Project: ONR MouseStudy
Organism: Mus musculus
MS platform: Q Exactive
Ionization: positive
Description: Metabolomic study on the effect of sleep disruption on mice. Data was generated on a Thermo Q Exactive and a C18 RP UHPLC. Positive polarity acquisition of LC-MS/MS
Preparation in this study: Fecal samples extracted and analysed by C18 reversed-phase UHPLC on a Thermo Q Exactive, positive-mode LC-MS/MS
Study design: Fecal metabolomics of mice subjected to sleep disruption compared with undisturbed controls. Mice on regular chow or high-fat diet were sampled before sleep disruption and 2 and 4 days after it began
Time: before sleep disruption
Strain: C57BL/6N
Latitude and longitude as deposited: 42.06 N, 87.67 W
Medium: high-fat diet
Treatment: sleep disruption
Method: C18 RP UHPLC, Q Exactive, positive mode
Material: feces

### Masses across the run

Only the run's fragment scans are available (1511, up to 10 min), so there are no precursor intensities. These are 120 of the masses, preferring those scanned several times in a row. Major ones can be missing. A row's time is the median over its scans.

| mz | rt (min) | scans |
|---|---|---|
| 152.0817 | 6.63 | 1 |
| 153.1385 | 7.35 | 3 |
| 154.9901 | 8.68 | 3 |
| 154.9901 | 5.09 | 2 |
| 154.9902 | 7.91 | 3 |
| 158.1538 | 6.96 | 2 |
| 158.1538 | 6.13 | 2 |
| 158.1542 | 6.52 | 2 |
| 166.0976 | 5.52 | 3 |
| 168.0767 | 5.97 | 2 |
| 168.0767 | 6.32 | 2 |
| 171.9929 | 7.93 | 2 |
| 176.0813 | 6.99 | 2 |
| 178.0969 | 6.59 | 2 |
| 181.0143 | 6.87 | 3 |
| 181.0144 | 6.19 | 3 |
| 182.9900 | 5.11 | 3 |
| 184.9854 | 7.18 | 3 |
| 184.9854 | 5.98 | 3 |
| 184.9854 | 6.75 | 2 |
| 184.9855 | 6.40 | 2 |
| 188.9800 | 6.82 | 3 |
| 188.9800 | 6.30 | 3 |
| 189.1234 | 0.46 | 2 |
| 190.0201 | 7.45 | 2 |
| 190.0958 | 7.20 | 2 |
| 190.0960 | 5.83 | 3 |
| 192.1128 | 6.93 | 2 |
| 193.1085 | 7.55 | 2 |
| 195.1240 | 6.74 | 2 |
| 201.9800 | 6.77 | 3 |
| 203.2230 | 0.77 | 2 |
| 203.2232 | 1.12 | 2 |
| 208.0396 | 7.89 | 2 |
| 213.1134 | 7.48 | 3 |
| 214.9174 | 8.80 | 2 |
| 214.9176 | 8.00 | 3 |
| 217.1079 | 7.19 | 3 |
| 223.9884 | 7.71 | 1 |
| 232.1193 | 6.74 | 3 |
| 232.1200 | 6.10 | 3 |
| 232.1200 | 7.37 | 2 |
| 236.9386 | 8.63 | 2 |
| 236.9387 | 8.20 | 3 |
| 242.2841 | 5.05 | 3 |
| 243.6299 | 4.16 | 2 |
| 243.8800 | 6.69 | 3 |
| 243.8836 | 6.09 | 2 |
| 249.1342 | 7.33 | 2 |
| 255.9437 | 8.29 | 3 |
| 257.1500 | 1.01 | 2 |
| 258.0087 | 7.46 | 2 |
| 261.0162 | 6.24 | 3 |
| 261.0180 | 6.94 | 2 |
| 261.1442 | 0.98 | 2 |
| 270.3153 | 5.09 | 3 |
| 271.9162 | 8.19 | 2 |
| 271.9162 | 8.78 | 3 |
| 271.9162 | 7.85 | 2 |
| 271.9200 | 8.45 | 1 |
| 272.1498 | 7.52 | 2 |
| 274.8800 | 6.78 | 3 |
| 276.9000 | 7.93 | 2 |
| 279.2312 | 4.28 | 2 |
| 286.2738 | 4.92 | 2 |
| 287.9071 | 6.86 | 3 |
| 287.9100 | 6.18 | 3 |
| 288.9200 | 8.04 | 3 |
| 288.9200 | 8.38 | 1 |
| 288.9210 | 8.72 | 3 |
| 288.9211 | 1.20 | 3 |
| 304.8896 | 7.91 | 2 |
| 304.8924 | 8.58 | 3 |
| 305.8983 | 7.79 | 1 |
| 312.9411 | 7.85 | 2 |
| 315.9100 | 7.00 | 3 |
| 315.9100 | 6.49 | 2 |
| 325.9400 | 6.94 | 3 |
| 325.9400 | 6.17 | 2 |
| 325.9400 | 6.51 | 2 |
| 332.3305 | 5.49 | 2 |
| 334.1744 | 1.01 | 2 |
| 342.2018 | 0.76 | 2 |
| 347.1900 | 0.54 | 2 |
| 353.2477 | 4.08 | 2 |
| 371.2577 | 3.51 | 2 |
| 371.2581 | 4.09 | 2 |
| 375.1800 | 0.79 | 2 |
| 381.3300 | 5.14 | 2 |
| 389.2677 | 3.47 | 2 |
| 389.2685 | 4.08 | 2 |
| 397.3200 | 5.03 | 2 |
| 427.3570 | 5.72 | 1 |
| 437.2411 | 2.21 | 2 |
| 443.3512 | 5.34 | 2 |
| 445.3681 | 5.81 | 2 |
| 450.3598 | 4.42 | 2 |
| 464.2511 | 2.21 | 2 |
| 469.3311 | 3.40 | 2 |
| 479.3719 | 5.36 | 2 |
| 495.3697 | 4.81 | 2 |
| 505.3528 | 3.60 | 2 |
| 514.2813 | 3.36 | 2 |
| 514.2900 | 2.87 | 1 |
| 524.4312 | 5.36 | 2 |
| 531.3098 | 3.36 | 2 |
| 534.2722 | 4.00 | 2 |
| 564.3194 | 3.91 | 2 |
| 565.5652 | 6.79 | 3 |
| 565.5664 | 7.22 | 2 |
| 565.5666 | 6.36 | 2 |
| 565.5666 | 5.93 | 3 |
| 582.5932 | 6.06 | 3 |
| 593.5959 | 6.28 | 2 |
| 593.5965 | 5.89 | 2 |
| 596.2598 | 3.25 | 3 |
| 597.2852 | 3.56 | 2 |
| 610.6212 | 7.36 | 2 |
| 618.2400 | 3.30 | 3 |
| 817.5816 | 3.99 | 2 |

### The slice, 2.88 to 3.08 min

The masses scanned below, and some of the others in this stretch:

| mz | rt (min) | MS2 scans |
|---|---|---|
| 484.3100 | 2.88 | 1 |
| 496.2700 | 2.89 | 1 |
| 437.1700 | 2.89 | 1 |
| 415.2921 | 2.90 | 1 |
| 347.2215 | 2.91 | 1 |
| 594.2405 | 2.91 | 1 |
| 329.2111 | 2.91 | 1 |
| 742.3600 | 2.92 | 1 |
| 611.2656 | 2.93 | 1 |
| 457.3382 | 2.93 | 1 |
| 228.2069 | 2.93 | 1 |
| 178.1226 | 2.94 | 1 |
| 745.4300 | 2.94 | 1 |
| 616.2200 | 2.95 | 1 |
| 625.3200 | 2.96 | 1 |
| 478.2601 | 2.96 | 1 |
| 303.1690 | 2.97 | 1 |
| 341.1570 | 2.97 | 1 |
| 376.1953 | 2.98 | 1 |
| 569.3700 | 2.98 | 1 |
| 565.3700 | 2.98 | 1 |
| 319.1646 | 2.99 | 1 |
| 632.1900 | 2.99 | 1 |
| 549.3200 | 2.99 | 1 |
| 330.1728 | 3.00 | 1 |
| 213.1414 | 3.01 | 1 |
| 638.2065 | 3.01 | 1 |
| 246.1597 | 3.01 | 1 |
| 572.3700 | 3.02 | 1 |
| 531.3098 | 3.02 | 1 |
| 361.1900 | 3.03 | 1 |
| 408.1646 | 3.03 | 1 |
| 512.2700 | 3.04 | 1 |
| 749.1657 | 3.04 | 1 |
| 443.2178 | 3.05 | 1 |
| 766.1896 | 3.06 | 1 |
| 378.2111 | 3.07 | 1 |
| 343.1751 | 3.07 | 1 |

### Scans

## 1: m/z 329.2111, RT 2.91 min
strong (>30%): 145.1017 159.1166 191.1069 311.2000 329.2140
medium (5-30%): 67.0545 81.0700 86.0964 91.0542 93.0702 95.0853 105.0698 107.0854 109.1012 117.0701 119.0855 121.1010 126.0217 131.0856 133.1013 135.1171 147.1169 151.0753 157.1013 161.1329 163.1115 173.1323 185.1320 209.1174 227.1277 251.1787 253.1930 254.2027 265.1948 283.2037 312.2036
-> Neutral losses: H2O to 311.2000, CH2O2 + H2O to 265.1948. Fragments with one fitting formula: 173.1323 C13H17+, 161.1329 C12H17+, 159.1166 C12H15+, 157.1013 C12H13+, 147.1169 C11H15+, 145.1017 C11H13+, 135.1171 C10H15+, 133.1013 C10H13+, 131.0856 C10H11+, 121.1010 C9H13+, 119.0855 C9H11+, 117.0701 C9H9+, 109.1012 C8H13+, 107.0854 C8H11+, 105.0698 C8H9+, 95.0853 C7H11+, 93.0702 C7H9+, 91.0542 C7H7+, 86.0964 C5H12N+, 81.0700 C6H9+, 67.0545 C5H7+. Often a marker: 86.0964 (leucine or isoleucine immonium); isomers are possible. No confident formula. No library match.

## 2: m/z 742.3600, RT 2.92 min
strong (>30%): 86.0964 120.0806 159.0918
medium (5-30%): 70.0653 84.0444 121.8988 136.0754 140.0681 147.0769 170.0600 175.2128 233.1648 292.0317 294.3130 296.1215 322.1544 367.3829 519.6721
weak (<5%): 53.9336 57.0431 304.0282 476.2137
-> Likely formula C39H47N7O8 ([M+H]+, ion C39H48N7O8+). A better scan would help confirm this. Confidence 0.70.
Peaks:
  70.0653 C4H8N+
  84.0444 C4H6NO+
  86.0964 C5H12N+
  120.0806 C8H10N+
  136.0754 C8H10NO+
  147.0769 C5H11N2O3+
  159.0918 C10H11N2+
  170.0600 C11H8NO+
  233.1648 C14H21N2O+
  292.0317 C10H6N5O6+
  322.1544 C19H20N3O2+
  476.2137 C22H30N5O7+

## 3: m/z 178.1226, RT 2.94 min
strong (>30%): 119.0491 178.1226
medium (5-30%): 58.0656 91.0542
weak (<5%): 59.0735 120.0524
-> Composition C11H16NO+; not identified further. Confidence 1.00.
Chance of each structure for C11H16NO [M]+:
  (3-formylphenyl)methyl-trimethylazanium, C[N+](C)(C)Cc1cccc(C=O)c1: 0.18
  (2-formylphenyl)methyl-trimethylazanium, C[N+](C)(C)Cc1ccccc1C=O: 0.18
  trimethyl(phenacyl)azanium, C[N+](C)(C)CC(=O)c1ccccc1: 0.16
  (4-formylphenyl)methyl-trimethylazanium, C[N+](C)(C)Cc1ccc(C=O)cc1: 0.04
  not listed: 0.44
Peaks:
  58.0656 C3H8N+ loss of C8H8O
  91.0542 C7H7+ loss of C4H9NO
  119.0491 C8H7O+ loss of C3H9N
  178.1226 C11H16NO+ (precursor)

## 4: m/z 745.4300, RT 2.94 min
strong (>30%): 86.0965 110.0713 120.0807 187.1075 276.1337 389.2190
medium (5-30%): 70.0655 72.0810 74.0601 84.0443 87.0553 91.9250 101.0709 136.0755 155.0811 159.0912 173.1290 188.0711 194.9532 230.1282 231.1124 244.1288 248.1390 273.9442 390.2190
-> Tentative composition C36H57N8O9+. Confidence 0.69.
Peaks:
  70.0655 C4H8N+
  72.0810 C4H10N+
  74.0601 C3H8NO+
  84.0443 C4H6NO+
  86.0965 C5H12N+
  87.0553 C3H7N2O+
  101.0709 C4H9N2O+
  110.0713 C5H8N3+
  120.0807 C8H10N+
  136.0755 C8H10NO+
  155.0811 C7H11N2O2+
  159.0912 C10H11N2+
  173.1290 C8H17N2O2+
  187.1075 C8H15N2O3+
  188.0711 C11H10NO2+
  230.1282 C13H16N3O+
  231.1124 C13H15N2O2+
  244.1288 C10H18N3O4+
  248.1390 C13H18N3O2+
  276.1337 C14H18N3O3+

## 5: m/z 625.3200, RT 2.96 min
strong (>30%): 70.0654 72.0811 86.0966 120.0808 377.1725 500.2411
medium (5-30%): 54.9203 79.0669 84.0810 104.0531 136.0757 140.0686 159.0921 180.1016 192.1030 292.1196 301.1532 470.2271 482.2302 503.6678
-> Likely formula C33H44N4O8 ([M+H]+, ion C33H45N4O8+). Confidence 0.78.
Peaks:
  70.0654 C4H8N+
  72.0811 C4H10N+
  84.0810 C5H10N+
  86.0966 C5H12N+
  120.0808 C8H10N+
  136.0757 C8H10NO+
  140.0686 C5H8N4O+•
  159.0921 C10H11N2+
  180.1016 C10H14NO2+
  192.1030 C11H14NO2+
  292.1196 C15H18NO5+
  301.1532 C17H21N2O3+
  377.1725 C19H25N2O6+
  470.2271 C25H32N3O6+ loss of C8H13NO2

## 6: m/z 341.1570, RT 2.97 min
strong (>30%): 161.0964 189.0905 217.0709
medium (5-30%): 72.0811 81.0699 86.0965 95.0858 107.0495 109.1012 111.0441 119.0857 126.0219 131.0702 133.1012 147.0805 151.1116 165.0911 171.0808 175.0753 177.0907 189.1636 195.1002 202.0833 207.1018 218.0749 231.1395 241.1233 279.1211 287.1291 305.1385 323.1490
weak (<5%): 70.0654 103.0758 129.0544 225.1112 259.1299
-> Tentative composition C15H26NaO7+. The call may need more than this one scan. Confidence 0.57.
Peaks:
  81.0699 C6H9+
  95.0858 C7H11+
  103.0758 C5H11O2+
  107.0495 C7H7O+
  109.1012 C8H13+
  111.0441 C6H7O2+
  119.0857 C9H11+
  129.0544 C6H9O3+
  131.0702 C6H11O3+
  133.1012 C10H13+
  147.0805 C10H11O+
  151.1116 C10H15O+ loss of C5H11NaO6
  161.0964 C11H13O+
  165.0911 C10H13O2+
  171.0808 C12H11O+
  175.0753 C11H11O2+
  177.0907 C11H13O2+
  189.0905 C12H13O2+
  189.1636 C14H21+
  195.1002 C9H16NaO3+ loss of C6H10O4
  207.1018 C12H15O3+
  217.0709 C9H13O6+ loss of C6H13NaO
  225.1112 C12H17O4+
  279.1211 C13H20NaO5+ loss of C2H6O2

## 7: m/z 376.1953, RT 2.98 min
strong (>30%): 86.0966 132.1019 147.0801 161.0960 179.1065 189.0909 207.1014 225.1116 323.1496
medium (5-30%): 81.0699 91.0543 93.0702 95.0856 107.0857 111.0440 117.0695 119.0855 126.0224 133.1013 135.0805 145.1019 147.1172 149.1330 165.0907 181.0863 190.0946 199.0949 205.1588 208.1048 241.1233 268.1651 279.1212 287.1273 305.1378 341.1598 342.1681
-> Tentative composition C17H30NO8+. Confidence 0.69.
Peaks:
  81.0699 C6H9+
  91.0543 C7H7+
  93.0702 C7H9+
  95.0856 C7H11+
  107.0857 C8H11+
  111.0440 C6H7O2+
  117.0695 C9H9+
  119.0855 C9H11+
  133.1013 C10H13+
  135.0805 C9H11O+
  145.1019 C11H13+
  147.0801 C10H11O+
  147.1172 C11H15+
  149.1330 C11H17+
  161.0960 C11H13O+
  165.0907 C10H13O2+
  179.1065 C11H15O2+ loss of C6H15NO6
  181.0863 C10H13O3+ loss of C7H17NO5
  189.0909 C12H13O2+
  205.1588 C14H21O+ loss of C3H9NO7
  225.1116 C12H17O4+ loss of C5H13NO4
  241.1233 C16H17O2+
  279.1212 C15H19O5+
  287.1273 C17H19O4+
  305.1378 C17H21O5+
  323.1496 C17H23O6+ loss of 2 H2O + NH3
  341.1598 C17H25O7+ loss of H2O + NH3

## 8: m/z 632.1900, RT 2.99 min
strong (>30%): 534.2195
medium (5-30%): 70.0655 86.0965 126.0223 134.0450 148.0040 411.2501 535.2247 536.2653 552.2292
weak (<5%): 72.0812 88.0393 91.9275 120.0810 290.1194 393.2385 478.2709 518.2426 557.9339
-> Fragments with one fitting formula: 86.0965 C5H12N+, 70.0655 C4H8N+. No confident formula. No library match.

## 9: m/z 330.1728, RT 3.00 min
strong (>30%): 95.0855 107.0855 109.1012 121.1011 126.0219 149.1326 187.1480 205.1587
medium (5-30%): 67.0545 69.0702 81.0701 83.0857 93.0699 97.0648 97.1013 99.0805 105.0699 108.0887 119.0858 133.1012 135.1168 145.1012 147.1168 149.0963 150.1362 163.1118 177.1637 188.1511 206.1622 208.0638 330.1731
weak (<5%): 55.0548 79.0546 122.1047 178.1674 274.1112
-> Formula C16H27NO4S ([M+H]+), rings plus double bonds: 4. No structure assigned.
Peaks:
  55.0548 C4H7+
  67.0545 C5H7+
  69.0702 C5H9+
  79.0546 C6H7+
  81.0701 C6H9+
  83.0857 C6H11+
  93.0699 C7H9+
  95.0855 C7H11+
  97.0648 C6H9O+
  97.1013 C7H13+
  99.0805 C6H11O+
  105.0699 C8H9+
  107.0855 C8H11+
  109.1012 C8H13+
  119.0858 C9H11+
  121.1011 C9H13+
  126.0219 C2H8NO3S+
  133.1012 C10H13+ loss of C6H15NO4S
  135.1168 C10H15+ loss of C6H13NO4S
  145.1012 C11H13+
  147.1168 C11H15+ loss of C5H13NO4S
  149.0963 C10H13O+ loss of C6H15NO3S
  149.1326 C11H17+ loss of C5H11NO4S
  163.1118 C11H15O+ loss of C5H13NO3S
  177.1637 C13H21+ loss of C3H7NO4S
  187.1480 C14H19+
  205.1587 C14H21O+ loss of C2H7NO3S
  208.0638 C7H14NO4S+ loss of C9H14
  274.1112 C12H20NO4S+ loss of C4H8
  330.1731 C16H28NO4S+ (precursor)

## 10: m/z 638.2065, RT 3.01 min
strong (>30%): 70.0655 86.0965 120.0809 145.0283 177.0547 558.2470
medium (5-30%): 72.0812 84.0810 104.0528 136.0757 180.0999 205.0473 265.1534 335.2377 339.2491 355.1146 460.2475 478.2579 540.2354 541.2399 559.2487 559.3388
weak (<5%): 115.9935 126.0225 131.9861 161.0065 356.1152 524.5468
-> Fragments with one fitting formula: 120.0809 C8H10N+, 86.0965 C5H12N+, 84.0810 C5H10N+, 72.0812 C4H10N+, 70.0655 C4H8N+. Often a marker: 120.0809 (phenylalanine immonium), 86.0965 (leucine or isoleucine immonium), 70.0655 (proline immonium); isomers are possible. No confident formula. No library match.

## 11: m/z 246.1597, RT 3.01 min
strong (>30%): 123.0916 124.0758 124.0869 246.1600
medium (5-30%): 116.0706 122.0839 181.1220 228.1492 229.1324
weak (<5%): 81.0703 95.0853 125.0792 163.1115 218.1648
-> Tentative composition C14H20N3O+. Confidence 0.60.
Peaks:
  122.0839 C7H10N2+•
  123.0916 C7H11N2+ loss of C7H9NO
  124.0758 C7H10NO+ loss of C7H10N2
  124.0869 C6H10N3+ loss of C8H10O
  228.1492 C14H18N3+ loss of H2O
  229.1324 C14H17N2O+ loss of NH3
  246.1600 C14H20N3O+ (precursor)

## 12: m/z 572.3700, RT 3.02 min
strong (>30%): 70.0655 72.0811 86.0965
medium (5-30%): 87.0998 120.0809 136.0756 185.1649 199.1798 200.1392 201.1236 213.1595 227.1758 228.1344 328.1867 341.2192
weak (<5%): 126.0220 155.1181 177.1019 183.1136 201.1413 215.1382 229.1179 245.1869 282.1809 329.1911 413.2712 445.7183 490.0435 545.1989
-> Tentative composition C30H55NO7P+. The call may need more than this one scan. Confidence 0.61.
Peaks:
  70.0655 C4H8N+
  72.0811 C4H10N+
  86.0965 C5H12N+
  120.0809 C8H10N+
  136.0756 C8H10NO+
  328.1867 C13H31NO6P+

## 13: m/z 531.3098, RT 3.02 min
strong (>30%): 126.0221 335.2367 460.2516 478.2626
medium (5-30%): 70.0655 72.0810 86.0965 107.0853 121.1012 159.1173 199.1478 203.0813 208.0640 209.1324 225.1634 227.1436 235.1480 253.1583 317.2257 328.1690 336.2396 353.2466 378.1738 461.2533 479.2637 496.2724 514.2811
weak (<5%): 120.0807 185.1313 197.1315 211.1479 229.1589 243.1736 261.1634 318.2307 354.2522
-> Likely formula C26H43NO7S ([M+NH4]+, ion C26H47N2O7S+). Confidence 0.95. Likely class: Steroids and steroid derivatives.
Chance of each structure for C26H43NO7S [M+NH4]+:
  7-oxo-taurodeoxycholate, CC(CCC(=O)NCCS(=O)(=O)O)C1CCC2C3C(=O)CC4CC(O)CCC4(C)C3CC(O)C12C: 0.44
  not listed: 0.56
Peaks:
  70.0655 C4H8N+
  72.0810 C4H10N+
  86.0965 C5H12N+
  107.0853 C8H11+
  120.0807 C8H10N+
  121.1012 C9H13+
  126.0221 C2H8NO3S+
  159.1173 C12H15+
  199.1478 C15H19+
  203.0813 C11H11N2O2+
  208.0640 C7H14NO4S+
  211.1479 C16H19+
  225.1634 C17H21+
  227.1436 C16H19O+
  229.1589 C16H21O+
  460.2516 C26H38NO4S+
  478.2626 C26H40NO5S+ loss of 2 H2O + NH3
  496.2724 C26H42NO6S+ loss of H2O + NH3
  514.2811 C26H44NO7S+ loss of NH3

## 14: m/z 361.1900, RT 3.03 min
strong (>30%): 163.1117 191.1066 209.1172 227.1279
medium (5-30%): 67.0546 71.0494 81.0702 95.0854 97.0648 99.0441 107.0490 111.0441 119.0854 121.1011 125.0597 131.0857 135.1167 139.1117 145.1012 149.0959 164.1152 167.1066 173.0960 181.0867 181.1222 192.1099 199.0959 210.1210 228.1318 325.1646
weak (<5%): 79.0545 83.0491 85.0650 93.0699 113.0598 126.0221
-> Fragments with one fitting formula: 145.1012 C11H13+, 135.1167 C10H15+, 131.0857 C10H11+, 121.1011 C9H13+, 119.0854 C9H11+, 95.0854 C7H11+, 81.0702 C6H9+, 71.0494 C4H7O+, 67.0546 C5H7+. No confident formula. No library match.

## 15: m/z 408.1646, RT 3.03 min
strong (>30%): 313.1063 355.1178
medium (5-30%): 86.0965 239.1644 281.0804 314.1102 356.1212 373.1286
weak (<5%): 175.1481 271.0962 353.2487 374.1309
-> [M+NH4]+ of C20H22O8; best candidate, uncertain: COc1cc(CCC(=O)O)cc(-c2cc(CCC(=O)O)cc(OC)c2O)c1O. Confidence 0.62. Likely class: Phenylpropanoic acids.
Chance of each structure for C20H22O8 [M+NH4]+:
  COc1cc(CCC(=O)O)cc(-c2cc(CCC(=O)O)cc(OC)c2O)c1O: 0.62
  not listed: 0.38
Peaks:
  239.1644 C14H23O3+ loss of C6H3NO5
  271.0962 C16H15O4+ loss of C4H11NO4
  281.0804 C17H13O4+
  313.1063 C18H17O5+
  355.1178 C20H19O6+ loss of 2 H2O + NH3
  373.1286 C20H21O7+ loss of H2O + NH3

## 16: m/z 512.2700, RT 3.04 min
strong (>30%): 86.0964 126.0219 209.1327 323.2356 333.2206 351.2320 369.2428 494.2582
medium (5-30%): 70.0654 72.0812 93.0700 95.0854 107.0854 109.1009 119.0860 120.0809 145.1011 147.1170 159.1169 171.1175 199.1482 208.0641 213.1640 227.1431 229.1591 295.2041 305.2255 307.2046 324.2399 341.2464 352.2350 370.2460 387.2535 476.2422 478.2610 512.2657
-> Composition C26H42NO7S+; not identified further. Confidence 0.99. Likely class: Steroids and steroid derivatives.
Peaks:
  70.0654 C4H8N+
  72.0812 C4H10N+
  86.0964 C5H12N+
  93.0700 C7H9+
  95.0854 C7H11+
  107.0854 C8H11+
  109.1009 C8H13+
  119.0860 C9H11+
  120.0809 C8H10N+
  126.0219 C2H8NO3S+
  145.1011 C11H13+
  147.1170 C11H15+
  159.1169 C12H15+
  171.1175 C13H15+
  199.1482 C15H19+
  208.0641 C7H14NO4S+
  209.1327 C16H17+
  213.1640 C16H21+
  227.1431 C16H19O+
  229.1591 C16H21O+
  295.2041 C21H27O+
  305.2255 C23H29+
  323.2356 C23H31O+
  333.2206 C24H29O+
  341.2464 C23H33O2+ loss of C3H9NO5S
  351.2320 C24H31O2+
  369.2428 C24H33O3+
  387.2535 C24H35O4+ loss of C2H7NO3S
  494.2582 C26H40NO6S+ loss of H2O
  512.2657 C26H42NO7S+ (precursor)

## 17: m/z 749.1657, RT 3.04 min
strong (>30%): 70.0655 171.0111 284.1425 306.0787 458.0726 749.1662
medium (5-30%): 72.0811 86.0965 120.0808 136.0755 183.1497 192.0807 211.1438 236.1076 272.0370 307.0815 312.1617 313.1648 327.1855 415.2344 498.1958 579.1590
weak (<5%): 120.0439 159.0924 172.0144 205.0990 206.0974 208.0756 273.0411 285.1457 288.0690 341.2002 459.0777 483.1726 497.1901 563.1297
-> C37H36N2O9S3, [M+H]+: Acid Blue 9 or an isomer (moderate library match). CCN(Cc1cccc(S(=O)(=O)[O-])c1)c1ccc(C(=C2C=CC(=[N+](CC)Cc3cccc(S(=O)(=O)O)c3)C=C2)c2ccccc2S(=O)(=O)O)cc1.
Peaks:
  136.0755 C8H10NO+
  171.0111 C7H7O3S+
  192.0807 C14H10N+
  208.0756 C14H10NO+
  236.1076 C16H14NO+
  272.0370 C14H10NO3S+
  284.1425 C21H18N+
  288.0690 C15H14NO3S+
  306.0787 C15H16NO4S+
  312.1617 C16H26NO3S+
  483.1726 C29H27N2O3S+
  498.1958 C27H32NO6S+
  749.1662 C37H37N2O9S3+ (precursor)

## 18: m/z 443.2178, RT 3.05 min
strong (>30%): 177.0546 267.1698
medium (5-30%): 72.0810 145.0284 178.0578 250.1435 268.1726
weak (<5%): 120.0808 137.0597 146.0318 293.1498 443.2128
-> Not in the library, but it fragments like Diferuloyl putrescine (COc1cc(C=CC(=O)NCCCCNC(=O)C=Cc2ccc(O)c(OC)c2)ccc1O) offset by +2.0157 = +H2. 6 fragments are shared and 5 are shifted. Ion C24H31N2O6+, neutral C24H30N2O6. Likely change: two more hydrogens (a reduced form). The formula is firmer than the structure.
Peaks:
  145.0284 C9H5O2+
  177.0546 C10H9O3+
  250.1435 C14H20NO3+ loss of C10H11NO3
  267.1698 C14H23N2O3+ loss of C10H8O3
  293.1498 C15H21N2O4+ loss of C9H10O2
  443.2128 C24H31N2O6+ (precursor)

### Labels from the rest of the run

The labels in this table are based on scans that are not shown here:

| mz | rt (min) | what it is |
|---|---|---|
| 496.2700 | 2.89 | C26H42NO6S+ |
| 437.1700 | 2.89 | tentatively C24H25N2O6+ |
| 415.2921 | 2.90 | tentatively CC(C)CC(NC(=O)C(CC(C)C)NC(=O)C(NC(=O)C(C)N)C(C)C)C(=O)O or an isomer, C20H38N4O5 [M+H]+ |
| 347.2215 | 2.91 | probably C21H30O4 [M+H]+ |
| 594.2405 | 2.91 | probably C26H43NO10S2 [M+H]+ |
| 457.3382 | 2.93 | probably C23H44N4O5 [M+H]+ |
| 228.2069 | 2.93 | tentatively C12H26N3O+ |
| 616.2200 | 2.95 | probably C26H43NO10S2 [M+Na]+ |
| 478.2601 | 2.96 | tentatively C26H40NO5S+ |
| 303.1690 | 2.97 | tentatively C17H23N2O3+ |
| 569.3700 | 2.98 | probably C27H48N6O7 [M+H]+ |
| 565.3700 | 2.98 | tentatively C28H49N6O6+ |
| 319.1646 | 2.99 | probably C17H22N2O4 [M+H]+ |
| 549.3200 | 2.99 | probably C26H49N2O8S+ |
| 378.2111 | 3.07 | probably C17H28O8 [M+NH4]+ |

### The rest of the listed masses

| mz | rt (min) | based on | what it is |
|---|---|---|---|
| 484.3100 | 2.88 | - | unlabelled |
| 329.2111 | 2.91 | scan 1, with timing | probably [M+H-H2O]+ of the molecule that gives 347.2215 (C21H30O4) |
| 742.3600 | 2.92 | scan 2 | probably C39H47N7O8 [M+H]+ |
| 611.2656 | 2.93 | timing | probably [M+NH4]+ of the molecule that gives 594.2405 (C26H43NO10S2) |
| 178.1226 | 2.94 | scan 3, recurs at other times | C11H16NO+ (perhaps background, or a peak's tail) |
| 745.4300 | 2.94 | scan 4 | tentatively C36H57N8O9+ |
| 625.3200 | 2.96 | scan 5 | probably C33H44N4O8 [M+H]+ |
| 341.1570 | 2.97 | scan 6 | tentatively C15H26NaO7+ |
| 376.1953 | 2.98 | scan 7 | tentatively C17H30NO8+ |
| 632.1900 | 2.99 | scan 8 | unlabelled |
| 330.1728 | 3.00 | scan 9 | probably C16H27NO4S [M+H]+ |
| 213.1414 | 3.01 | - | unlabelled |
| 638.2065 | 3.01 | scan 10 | unlabelled |
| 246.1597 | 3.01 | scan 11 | tentatively C14H20N3O+ |
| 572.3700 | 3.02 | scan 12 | tentatively C30H55NO7P+ |
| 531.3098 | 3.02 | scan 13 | probably C26H43NO7S [M+NH4]+ |
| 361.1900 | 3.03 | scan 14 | unlabelled |
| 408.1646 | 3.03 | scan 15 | tentatively COc1cc(CCC(=O)O)cc(-c2cc(CCC(=O)O)cc(OC)c2O)c1O, C20H22O8 [M+NH4]+ |
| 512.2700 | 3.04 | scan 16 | C26H42NO7S+ |
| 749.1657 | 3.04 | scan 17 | tentatively Acid Blue 9 or an isomer, C37H36N2O9S3 [M+H]+, usually a lab contaminant |
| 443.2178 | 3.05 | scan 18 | C24H31N2O6+ |
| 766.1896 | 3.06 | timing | probably [M+NH4]+ of the molecule that gives 749.1657 (tentatively Acid Blue 9 or an isomer), usually a lab contaminant |
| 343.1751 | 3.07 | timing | probably [M+H-H2O]+ of the molecule that gives 378.2111 (C17H28O8) |

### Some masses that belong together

- At 2.91 min, 2 masses probably come from one molecule, C21H30O4: 347.2215 [M+H]+ and 329.2111 [M+H-H2O]+.
- At 2.91 min, 2 masses probably come from one molecule, C26H43NO10S2: 594.2405 [M+H]+ and 611.2656 [M+NH4]+.
- At 3.04 min, 2 masses probably come from one molecule, tentatively Acid Blue 9 or an isomer (C37H36N2O9S3), usually a lab contaminant: 749.1657 [M+H]+ and 766.1896 [M+NH4]+.
- At 3.07 min, 2 masses probably come from one molecule, C17H28O8: 378.2111 [M+NH4]+ and 343.1751 [M+H-H2O]+.